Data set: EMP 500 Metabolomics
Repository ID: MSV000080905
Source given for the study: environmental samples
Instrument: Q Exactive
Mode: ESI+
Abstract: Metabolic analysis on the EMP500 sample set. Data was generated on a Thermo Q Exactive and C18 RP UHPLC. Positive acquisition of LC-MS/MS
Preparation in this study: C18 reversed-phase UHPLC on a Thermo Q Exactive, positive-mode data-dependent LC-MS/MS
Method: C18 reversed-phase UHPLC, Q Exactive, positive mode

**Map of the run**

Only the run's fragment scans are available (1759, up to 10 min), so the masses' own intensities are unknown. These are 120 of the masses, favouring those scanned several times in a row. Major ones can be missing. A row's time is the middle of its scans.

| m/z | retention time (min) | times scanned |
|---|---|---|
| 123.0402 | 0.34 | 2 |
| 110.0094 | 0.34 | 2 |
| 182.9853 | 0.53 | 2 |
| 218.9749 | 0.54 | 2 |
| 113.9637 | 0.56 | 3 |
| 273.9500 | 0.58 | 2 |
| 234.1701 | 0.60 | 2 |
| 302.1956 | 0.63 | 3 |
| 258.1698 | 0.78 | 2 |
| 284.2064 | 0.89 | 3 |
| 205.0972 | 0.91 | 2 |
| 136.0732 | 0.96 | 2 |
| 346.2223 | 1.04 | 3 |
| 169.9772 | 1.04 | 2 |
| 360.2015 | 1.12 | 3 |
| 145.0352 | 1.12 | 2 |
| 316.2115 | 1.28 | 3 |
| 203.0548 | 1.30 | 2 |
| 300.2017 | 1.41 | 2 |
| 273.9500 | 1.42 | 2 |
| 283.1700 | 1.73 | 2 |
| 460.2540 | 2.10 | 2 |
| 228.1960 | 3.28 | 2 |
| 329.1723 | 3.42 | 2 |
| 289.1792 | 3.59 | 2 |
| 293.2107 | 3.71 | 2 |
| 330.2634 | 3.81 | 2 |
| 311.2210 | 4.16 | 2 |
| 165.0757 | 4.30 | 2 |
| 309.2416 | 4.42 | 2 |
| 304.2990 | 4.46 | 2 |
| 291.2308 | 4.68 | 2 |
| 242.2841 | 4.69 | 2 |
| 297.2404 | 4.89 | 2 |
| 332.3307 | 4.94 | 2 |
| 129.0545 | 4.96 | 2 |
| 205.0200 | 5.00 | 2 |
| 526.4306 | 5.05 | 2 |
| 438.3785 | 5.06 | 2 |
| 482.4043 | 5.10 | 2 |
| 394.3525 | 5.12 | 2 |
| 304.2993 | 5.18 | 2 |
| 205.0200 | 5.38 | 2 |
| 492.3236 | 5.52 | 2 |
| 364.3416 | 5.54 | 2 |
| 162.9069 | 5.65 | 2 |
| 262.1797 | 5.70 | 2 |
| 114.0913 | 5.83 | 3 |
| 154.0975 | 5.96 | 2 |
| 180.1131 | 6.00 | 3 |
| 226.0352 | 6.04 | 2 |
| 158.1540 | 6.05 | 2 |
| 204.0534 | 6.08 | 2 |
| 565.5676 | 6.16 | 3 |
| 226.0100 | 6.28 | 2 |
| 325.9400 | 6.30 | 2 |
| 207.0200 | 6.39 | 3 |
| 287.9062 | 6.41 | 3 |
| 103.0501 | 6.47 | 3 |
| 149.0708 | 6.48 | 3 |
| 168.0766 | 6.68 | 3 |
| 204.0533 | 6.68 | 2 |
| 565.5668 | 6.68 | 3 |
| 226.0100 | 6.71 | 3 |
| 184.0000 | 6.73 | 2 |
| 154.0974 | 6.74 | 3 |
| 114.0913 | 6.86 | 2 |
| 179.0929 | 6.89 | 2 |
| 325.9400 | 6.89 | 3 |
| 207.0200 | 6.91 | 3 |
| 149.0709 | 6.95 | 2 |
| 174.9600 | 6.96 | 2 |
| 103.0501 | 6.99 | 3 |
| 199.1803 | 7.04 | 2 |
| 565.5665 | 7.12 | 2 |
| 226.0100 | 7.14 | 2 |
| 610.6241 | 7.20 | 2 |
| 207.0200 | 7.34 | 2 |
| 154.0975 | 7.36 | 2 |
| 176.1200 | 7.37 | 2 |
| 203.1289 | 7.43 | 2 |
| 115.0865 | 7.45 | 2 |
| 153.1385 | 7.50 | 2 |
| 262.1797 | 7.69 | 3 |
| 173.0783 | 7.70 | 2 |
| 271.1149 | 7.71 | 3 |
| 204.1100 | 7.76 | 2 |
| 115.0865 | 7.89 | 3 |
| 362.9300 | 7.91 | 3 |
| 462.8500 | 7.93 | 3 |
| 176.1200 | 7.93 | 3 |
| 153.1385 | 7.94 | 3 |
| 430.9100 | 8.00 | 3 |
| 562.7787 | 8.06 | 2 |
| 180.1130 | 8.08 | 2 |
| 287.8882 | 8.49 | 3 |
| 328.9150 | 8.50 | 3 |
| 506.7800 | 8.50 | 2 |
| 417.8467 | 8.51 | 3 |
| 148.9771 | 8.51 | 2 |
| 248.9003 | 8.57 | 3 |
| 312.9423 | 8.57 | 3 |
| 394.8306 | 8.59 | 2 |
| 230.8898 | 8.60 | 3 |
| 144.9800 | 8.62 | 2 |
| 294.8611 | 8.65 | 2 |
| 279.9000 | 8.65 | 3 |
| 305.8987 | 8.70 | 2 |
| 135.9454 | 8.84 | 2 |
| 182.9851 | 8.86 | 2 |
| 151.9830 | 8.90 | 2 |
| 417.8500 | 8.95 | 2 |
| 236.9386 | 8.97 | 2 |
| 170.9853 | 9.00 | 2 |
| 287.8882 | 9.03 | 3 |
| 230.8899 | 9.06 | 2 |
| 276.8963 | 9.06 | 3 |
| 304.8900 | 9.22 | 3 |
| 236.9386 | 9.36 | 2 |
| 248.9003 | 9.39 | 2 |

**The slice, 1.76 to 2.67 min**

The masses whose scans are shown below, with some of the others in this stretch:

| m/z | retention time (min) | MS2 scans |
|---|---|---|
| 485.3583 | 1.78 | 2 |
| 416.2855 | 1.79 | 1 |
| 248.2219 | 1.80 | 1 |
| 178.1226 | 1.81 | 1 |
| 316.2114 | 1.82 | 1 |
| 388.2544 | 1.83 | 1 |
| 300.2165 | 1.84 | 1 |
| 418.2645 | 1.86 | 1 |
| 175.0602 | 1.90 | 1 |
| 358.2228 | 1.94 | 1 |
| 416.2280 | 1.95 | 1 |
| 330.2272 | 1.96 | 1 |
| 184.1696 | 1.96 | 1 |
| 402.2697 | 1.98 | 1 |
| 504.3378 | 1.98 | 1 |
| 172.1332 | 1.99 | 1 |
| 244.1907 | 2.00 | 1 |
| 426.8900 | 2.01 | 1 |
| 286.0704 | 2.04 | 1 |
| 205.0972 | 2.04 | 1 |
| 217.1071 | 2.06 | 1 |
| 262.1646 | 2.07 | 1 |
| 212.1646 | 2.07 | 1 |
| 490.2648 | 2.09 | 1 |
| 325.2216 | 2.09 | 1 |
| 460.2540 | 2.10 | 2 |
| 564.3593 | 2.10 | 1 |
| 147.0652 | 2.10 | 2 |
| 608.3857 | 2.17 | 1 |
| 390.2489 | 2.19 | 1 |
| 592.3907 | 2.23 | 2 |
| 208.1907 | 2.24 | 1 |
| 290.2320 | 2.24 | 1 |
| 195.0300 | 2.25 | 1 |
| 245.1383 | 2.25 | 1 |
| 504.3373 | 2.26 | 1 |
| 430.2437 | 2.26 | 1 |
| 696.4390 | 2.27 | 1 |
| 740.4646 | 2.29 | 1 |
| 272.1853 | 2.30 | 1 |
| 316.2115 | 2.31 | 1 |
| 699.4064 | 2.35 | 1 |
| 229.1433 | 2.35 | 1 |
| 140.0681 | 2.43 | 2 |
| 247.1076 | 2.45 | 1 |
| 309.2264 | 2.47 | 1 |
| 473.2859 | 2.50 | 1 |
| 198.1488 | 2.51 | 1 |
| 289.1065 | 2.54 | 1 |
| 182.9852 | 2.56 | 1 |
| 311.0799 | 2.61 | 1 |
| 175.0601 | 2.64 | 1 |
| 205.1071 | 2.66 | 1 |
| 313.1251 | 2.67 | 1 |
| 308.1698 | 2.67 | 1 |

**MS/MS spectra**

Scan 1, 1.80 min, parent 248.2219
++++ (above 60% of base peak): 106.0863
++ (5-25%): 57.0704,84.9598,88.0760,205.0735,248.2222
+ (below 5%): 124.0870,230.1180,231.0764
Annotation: Likely formula C13H29NO3 ([M+H]+, ion C13H30NO3+). A better scan would help confirm this. (p = 0.77).
Fragment ions:
57.0704 = C4H9+
88.0760 = C4H10NO+
106.0863 = C4H12NO2+
248.2222 = C13H30NO3+ precursor

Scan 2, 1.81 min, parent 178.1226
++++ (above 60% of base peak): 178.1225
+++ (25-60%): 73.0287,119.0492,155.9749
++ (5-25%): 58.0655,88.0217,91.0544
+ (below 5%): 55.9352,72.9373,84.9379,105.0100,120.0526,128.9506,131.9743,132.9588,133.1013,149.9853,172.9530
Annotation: Composition C11H16NO+; not identified further. (p = 1.00).
Ranked candidates for C11H16NO [M]+:
0.40 trimethyl(phenacyl)azanium, C[N+](C)(C)CC(=O)c1ccccc1
0.14 (2-formylphenyl)methyl-trimethylazanium, C[N+](C)(C)Cc1ccccc1C=O
0.10 (3-formylphenyl)methyl-trimethylazanium, C[N+](C)(C)Cc1cccc(C=O)c1
0.03 (4-formylphenyl)methyl-trimethylazanium, C[N+](C)(C)Cc1ccc(C=O)cc1
0.33 not listed
Fragment ions:
58.0655 = C3H8N+
91.0544 = C7H7+ loss of C4H9NO
119.0492 = C8H7O+ loss of C3H9N
133.1013 = C10H13+ loss of CH3NO
178.1225 = C11H16NO+ precursor

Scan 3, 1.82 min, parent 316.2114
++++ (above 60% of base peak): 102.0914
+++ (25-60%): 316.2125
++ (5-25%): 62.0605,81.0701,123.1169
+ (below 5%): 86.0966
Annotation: Likely formula C16H29NO5 ([M+H]+, ion C16H30NO5+). (p = 0.90). Likely class: Fatty Acyls.
Ranked candidates for C16H29NO5 [M+H]+:
0.11 COC(=O)CCC(=O)OCCN1C(C)(C)CC(O)CC1(C)C
0.03 CC1(C)CC(OC(=O)CCCC(=O)O)CC(C)(C)N1CCO (in silico)
0.03 COC(=O)CCC(=O)OC1CC(C)(C)N(CCO)C(C)(C)C1 (in silico)
0.83 not listed
Fragment ions:
62.0605 = C2H8NO+
81.0701 = C6H9+
86.0966 = C5H12N+
102.0914 = C5H12NO+
123.1169 = C9H15+
316.2125 = C16H30NO5+ precursor

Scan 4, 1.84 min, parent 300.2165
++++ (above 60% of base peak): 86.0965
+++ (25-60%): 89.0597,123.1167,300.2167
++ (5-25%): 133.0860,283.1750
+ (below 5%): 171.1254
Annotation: Likely formula C16H29NO4 ([M+H]+, ion C16H30NO4+). (p = 0.78).
Ranked candidates for C16H29NO4 [M+H]+:
0.31 CCN1C(C)(C)CC(OC(=O)CCC(=O)OC)CC1(C)C
0.10 CCN1C(C)(C)CC(OC(=O)CCCC(=O)O)CC1(C)C (in silico)
0.59 not listed
Fragment ions:
86.0965 = C5H12N+
123.1167 = C9H15+
300.2167 = C16H30NO4+ precursor

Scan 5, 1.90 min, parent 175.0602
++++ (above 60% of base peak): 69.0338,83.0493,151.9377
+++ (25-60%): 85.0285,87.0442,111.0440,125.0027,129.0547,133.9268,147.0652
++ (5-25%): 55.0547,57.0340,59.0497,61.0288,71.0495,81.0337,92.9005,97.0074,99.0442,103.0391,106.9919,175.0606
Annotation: Composition C7H11O5+; not identified further. (p = 0.99).
Ranked candidates:
0.29 O=COC1COC2C(O)COC12 as [M+H]+
0.06 O=COC(CO)C1OCC(O)C1O as [M+H-H2O]+
0.03 [2-(3,4-dihydroxyoxolan-2-yl)-2-hydroxyethyl] formate, O=COCC(O)C1OCC(O)C1O as [M+H-H2O]+
0.62 not listed
Fragment ions:
55.0547 = C4H7+
57.0340 = C3H5O+
59.0497 = C3H7O+
61.0288 = C2H5O2+
69.0338 = C4H5O+
71.0495 = C4H7O+
81.0337 = C5H5O+ loss of C2H6O4
83.0493 = C5H7O+ loss of C2H4O4
85.0285 = C4H5O2+ loss of C3H6O3
87.0442 = C4H7O2+ loss of C3H4O3
99.0442 = C5H7O2+ loss of C2H4O3
103.0391 = C4H7O3+ loss of C3H4O2
111.0440 = C6H7O2+ loss of CH2O2 + H2O
129.0547 = C6H9O3+ loss of CH2O2
147.0652 = C6H11O4+ loss of CO
175.0606 = C7H11O5+ precursor

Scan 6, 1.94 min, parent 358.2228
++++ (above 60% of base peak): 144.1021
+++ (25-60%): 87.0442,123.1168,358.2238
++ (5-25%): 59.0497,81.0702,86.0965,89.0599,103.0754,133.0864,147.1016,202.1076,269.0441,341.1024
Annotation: Best ion formula, uncertain: C18H32NO6+. (p = 0.53).
Fragment ions:
59.0497 = C3H7O+
81.0702 = C6H9+
86.0965 = C5H12N+
87.0442 = C4H7O2+
89.0599 = C4H9O2+
103.0754 = C5H11O2+
123.1168 = C9H15+
133.0864 = C6H13O3+
144.1021 = C7H14NO2+
147.1016 = C7H15O3+
202.1076 = C9H16NO4+
358.2238 = C18H32NO6+ precursor

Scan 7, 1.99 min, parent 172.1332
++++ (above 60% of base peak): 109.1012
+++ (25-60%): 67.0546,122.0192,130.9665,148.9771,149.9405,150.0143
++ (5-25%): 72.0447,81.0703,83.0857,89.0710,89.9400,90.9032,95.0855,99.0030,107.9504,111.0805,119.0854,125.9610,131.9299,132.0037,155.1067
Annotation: Composition C9H18NO2+; not identified further. A better scan would help confirm this. Some main peaks are unassigned, so the spectrum may be mixed.

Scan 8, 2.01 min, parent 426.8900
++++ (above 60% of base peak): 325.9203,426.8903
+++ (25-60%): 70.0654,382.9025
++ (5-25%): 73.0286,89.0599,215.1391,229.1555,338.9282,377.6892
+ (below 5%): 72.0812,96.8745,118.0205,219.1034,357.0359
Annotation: Mass differences fit CO2 to 382.9025. Fragments with one fitting formula: 89.0599 C4H9O2+, 73.0286 C3H5O2+, 70.0654 C4H8N+.

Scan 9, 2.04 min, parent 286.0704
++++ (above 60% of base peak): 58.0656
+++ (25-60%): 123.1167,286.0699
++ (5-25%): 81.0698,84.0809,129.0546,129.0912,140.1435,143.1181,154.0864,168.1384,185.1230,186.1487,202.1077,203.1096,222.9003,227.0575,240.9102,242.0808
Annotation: Fragments with one fitting formula: 84.0809 C5H10N+, 81.0698 C6H9+, 58.0656 C3H8N+.

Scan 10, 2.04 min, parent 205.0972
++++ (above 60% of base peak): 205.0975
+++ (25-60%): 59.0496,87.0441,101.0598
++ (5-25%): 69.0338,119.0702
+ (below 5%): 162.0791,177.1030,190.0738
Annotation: Likely formula C11H12N2O2 ([M+H]+, ion C11H13N2O2+). (p = 0.84).
Fragment ions:
59.0496 = C3H7O+
69.0338 = C4H5O+
87.0441 = C4H7O2+
101.0598 = C5H9O2+
177.1030 = C10H13N2O+ loss of CO
190.0738 = C10H10N2O2+•
205.0975 = C11H13N2O2+ precursor

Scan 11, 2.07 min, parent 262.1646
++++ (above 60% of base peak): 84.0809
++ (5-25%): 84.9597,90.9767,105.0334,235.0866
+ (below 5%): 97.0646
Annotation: Best ion formula, uncertain: C12H24NO5+. A better scan would help confirm this. (p = 0.84).
Fragment ions:
97.0646 = C6H9O+
105.0334 = C7H5O+

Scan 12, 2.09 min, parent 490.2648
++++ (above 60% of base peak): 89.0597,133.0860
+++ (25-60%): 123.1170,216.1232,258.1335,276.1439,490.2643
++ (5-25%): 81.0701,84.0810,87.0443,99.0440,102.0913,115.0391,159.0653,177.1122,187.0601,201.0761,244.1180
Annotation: Best ion formula, uncertain: C23H40NO10+. (p = 0.82).
Fragment ions:
81.0701 = C6H9+
84.0810 = C5H10N+
87.0443 = C4H7O2+
89.0597 = C4H9O2+
99.0440 = C5H7O2+
102.0913 = C5H12NO+
115.0391 = C5H7O3+
123.1170 = C9H15+
133.0860 = C6H13O3+
159.0653 = C7H11O4+
177.1122 = C8H17O4+
187.0601 = C8H11O5+
201.0761 = C9H13O5+
216.1232 = C10H18NO4+
244.1180 = C11H18NO5+
258.1335 = C12H20NO5+
276.1439 = C12H22NO6+
490.2643 = C23H40NO10+ precursor

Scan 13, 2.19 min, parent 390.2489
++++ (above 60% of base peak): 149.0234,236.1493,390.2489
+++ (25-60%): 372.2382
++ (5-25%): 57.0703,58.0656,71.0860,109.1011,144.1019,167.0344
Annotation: Mass differences fit H2O to 372.2382. Fragments with one fitting formula: 109.1011 C8H13+, 71.0860 C5H11+, 58.0656 C3H8N+, 57.0703 C4H9+.

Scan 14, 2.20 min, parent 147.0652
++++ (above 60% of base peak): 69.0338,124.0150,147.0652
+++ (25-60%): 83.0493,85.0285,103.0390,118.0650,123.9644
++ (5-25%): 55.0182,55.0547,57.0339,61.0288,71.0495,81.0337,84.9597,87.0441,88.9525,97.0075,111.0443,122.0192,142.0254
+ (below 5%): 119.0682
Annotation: Composition C6H11O4+; not identified further. (p = 1.00).
Fragment ions:
55.0182 = C3H3O+ loss of C3H8O3
55.0547 = C4H7+ loss of C2H4O4
57.0339 = C3H5O+ loss of C3H6O3
61.0288 = C2H5O2+ loss of C4H6O2
69.0338 = C4H5O+ loss of C2H6O3
71.0495 = C4H7O+ loss of C2H4O3
81.0337 = C5H5O+
83.0493 = C5H7O+ loss of CH2O2 + H2O
85.0285 = C4H5O2+ loss of C2H6O2
87.0441 = C4H7O2+ loss of C2H4O2
103.0390 = C4H7O3+ loss of C2H4O
111.0443 = C6H7O2+ loss of 2 H2O
147.0652 = C6H11O4+ precursor

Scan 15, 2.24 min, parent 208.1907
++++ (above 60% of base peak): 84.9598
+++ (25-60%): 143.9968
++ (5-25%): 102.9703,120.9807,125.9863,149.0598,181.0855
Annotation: Best ion formula, uncertain: C10H26NO3+. The call may need more than this one scan. Some main peaks are unassigned, so the spectrum may be mixed.

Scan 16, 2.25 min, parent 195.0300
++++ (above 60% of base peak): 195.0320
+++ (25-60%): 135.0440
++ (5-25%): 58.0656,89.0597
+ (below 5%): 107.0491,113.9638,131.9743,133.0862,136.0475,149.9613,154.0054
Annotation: No annotation.

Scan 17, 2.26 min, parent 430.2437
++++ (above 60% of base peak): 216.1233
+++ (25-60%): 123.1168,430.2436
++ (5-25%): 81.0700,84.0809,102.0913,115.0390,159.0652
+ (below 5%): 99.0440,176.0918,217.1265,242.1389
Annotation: [M+H]+ of C21H35NO8, probably COC(=O)CCC(=O)OCCN1C(C)(C)CC(OC(=O)CCC(=O)OC)CC1(C)C. (p = 0.78).
Ranked candidates for C21H35NO8 [M+H]+:
0.78 COC(=O)CCC(=O)OCCN1C(C)(C)CC(OC(=O)CCC(=O)OC)CC1(C)C
0.22 not listed
Fragment ions:
81.0700 = C6H9+
84.0809 = C5H10N+ tetrahydropyridinium (piperidine type)
99.0440 = C5H7O2+
102.0913 = C5H12NO+
115.0390 = C5H7O3+
123.1168 = C9H15+
159.0652 = C7H11O4+
176.0918 = C7H14NO4+
216.1233 = C10H18NO4+
242.1389 = C12H20NO4+
430.2436 = C21H36NO8+ precursor

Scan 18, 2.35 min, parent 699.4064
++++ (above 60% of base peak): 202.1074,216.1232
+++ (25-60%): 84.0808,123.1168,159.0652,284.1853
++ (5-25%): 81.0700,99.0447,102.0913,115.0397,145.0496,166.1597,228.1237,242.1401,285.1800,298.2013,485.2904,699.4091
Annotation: Best ion formula, uncertain: C36H55N6O8+. This ion alone may not settle the call. (p = 0.58).
Fragment ions:
81.0700 = C6H9+
84.0808 = C5H10N+
99.0447 = C5H7O2+
102.0913 = C5H12NO+
115.0397 = C5H7O3+
123.1168 = C9H15+
145.0496 = C6H9O4+
159.0652 = C7H11O4+
166.1597 = C11H20N+
202.1074 = C9H16NO4+
285.1800 = C14H25N2O4+
699.4091 = C36H55N6O8+ precursor

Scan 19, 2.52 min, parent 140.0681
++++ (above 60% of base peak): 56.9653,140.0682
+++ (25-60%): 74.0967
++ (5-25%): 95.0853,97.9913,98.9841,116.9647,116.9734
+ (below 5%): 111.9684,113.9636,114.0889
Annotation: Best ion formula, uncertain: C5H11NNaO2+. The call may need more than this one scan. Some main peaks are unassigned, so the spectrum may be mixed.

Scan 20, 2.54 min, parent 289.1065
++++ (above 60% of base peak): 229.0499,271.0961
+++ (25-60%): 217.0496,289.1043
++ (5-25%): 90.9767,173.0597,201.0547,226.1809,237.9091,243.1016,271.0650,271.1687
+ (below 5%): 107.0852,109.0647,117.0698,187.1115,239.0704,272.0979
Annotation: [M+H]+ of C16H16O5; best candidate, uncertain: alkannin, CC(C)=CCC(O)C1=CC(=O)c2c(O)ccc(O)c2C1=O. (p = 0.62).
Ranked candidates for C16H16O5 [M+H]+:
0.62 alkannin, CC(C)=CCC(O)C1=CC(=O)c2c(O)ccc(O)c2C1=O
0.38 not listed
Fragment ions:
107.0852 = C8H11+
109.0647 = C7H9O+
117.0698 = C9H9+
173.0597 = C11H9O2+
187.1115 = C13H15O+
201.0547 = C12H9O3+ loss of C4H8O2
217.0496 = C12H9O4+ loss of C4H8O
229.0499 = C13H9O4+ loss of C3H8O
239.0704 = C15H11O3+
243.1016 = C15H15O3+ loss of CH2O2
271.0961 = C16H15O4+ loss of H2O
289.1043 = C16H17O5+ precursor

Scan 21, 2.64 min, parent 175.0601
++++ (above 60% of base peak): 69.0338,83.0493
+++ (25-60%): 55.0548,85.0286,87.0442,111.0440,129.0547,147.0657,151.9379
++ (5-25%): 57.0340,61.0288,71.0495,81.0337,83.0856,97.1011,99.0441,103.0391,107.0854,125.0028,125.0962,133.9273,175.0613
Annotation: Likely formula C7H10O5 ([M+H]+, ion C7H11O5+). (p = 0.71).
Ranked candidates:
0.41 O=COC1COC2C(O)COC12 as [M+H]+
0.06 [2-(3,4-dihydroxyoxolan-2-yl)-2-hydroxyethyl] formate, O=COCC(O)C1OCC(O)C1O as [M+H-H2O]+
0.06 3,5,10,11-tetraoxatricyclo[6.2.1.02,6]undecan-7-ol, OC1C2COC(O2)C2OCOC12 as [M+H]+
0.47 not listed
Fragment ions:
55.0548 = C4H7+
57.0340 = C3H5O+
61.0288 = C2H5O2+
69.0338 = C4H5O+
71.0495 = C4H7O+
81.0337 = C5H5O+ loss of C2H6O4
83.0493 = C5H7O+ loss of C2H4O4
85.0286 = C4H5O2+ loss of C3H6O3
87.0442 = C4H7O2+ loss of C3H4O3
99.0441 = C5H7O2+ loss of C2H4O3
103.0391 = C4H7O3+ loss of C3H4O2
111.0440 = C6H7O2+ loss of CH2O2 + H2O
129.0547 = C6H9O3+ loss of CH2O2
147.0657 = C6H11O4+ loss of CO
175.0613 = C7H11O5+ precursor

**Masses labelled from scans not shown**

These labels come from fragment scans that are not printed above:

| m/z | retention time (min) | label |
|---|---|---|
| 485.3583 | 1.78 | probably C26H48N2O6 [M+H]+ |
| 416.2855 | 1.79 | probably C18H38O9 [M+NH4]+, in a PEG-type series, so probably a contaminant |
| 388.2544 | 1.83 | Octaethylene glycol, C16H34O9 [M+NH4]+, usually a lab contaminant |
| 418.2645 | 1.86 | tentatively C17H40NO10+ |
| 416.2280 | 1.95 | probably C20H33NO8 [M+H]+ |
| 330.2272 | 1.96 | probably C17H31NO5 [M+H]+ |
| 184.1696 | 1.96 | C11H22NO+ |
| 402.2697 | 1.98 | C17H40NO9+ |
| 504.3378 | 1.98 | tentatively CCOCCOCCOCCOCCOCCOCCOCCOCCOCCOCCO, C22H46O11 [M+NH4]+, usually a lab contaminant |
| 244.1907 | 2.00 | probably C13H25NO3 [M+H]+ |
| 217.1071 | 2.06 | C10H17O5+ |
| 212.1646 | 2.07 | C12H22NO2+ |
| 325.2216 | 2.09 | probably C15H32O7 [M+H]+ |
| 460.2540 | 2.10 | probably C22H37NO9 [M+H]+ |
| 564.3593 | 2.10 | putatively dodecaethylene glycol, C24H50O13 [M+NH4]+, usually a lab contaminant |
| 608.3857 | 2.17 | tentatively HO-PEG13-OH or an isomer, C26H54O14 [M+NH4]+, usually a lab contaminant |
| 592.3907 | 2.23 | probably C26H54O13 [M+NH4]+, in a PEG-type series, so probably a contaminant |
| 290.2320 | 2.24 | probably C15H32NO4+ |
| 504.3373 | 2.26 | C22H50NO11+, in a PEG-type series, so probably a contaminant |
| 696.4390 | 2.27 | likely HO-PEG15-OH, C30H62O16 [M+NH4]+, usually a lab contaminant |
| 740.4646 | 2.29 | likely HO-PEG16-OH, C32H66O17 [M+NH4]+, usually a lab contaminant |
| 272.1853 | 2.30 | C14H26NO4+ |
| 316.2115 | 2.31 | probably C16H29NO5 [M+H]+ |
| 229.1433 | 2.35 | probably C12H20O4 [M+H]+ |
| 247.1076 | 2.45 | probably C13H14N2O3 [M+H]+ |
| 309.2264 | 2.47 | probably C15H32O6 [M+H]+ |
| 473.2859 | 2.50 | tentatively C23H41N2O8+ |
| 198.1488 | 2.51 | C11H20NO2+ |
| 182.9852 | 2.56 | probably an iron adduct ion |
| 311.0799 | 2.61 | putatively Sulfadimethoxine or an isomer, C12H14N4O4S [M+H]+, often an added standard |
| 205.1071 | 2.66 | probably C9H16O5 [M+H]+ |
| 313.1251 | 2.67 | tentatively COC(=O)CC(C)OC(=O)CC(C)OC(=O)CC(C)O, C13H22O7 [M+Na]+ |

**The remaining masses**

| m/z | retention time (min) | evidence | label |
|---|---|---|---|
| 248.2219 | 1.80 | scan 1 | probably C13H29NO3 [M+H]+ |
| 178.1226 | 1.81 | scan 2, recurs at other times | C11H16NO+ (perhaps background, or a peak's tail) |
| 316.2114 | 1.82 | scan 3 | probably C16H29NO5 [M+H]+ |
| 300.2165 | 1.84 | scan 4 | probably C16H29NO4 [M+H]+ |
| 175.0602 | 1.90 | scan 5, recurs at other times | C7H11O5+ (perhaps background, or a peak's tail) |
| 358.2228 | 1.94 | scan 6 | tentatively C18H32NO6+ |
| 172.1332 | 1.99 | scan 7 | probably C9H18NO2+ (the spectrum may be mixed) |
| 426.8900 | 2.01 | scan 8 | unlabelled |
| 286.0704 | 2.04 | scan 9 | unlabelled |
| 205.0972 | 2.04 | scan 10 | probably C11H12N2O2 [M+H]+ |
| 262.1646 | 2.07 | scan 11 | tentatively C12H24NO5+ |
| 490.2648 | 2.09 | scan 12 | tentatively C23H40NO10+ |
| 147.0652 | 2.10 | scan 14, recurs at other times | C6H11O4+ (perhaps background, or a peak's tail) |
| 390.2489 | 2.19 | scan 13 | unlabelled |
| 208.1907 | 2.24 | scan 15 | tentatively C10H26NO3+ (the spectrum may be mixed) |
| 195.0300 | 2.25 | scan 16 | unlabelled |
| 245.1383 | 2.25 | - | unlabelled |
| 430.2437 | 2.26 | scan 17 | likely COC(=O)CCC(=O)OCCN1C(C)(C)CC(OC(=O)CCC(=O)OC)CC1(C)C, C21H35NO8 [M+H]+, usually a lab contaminant |
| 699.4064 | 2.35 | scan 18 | tentatively C36H55N6O8+ |
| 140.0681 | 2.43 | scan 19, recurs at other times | tentatively C5H11NNaO2+ (the spectrum may be mixed) (perhaps background, or a peak's tail) |
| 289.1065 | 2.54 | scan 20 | tentatively alkannin, C16H16O5 [M+H]+ |
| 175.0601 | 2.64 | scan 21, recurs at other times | probably C7H10O5 [M+H]+ (perhaps background, or a peak's tail) |
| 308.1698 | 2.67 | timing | probably [M+NH4]+ of the molecule that gives 313.1251 (tentatively COC(=O)CC(C)OC(=O)CC(C)OC(=O)CC(C)O) |

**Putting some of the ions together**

- At 2.67 min, 2 masses probably come from one molecule, tentatively COC(=O)CC(C)OC(=O)CC(C)OC(=O)CC(C)O (C13H22O7): 313.1251 [M+Na]+ and 308.1698 [M+NH4]+.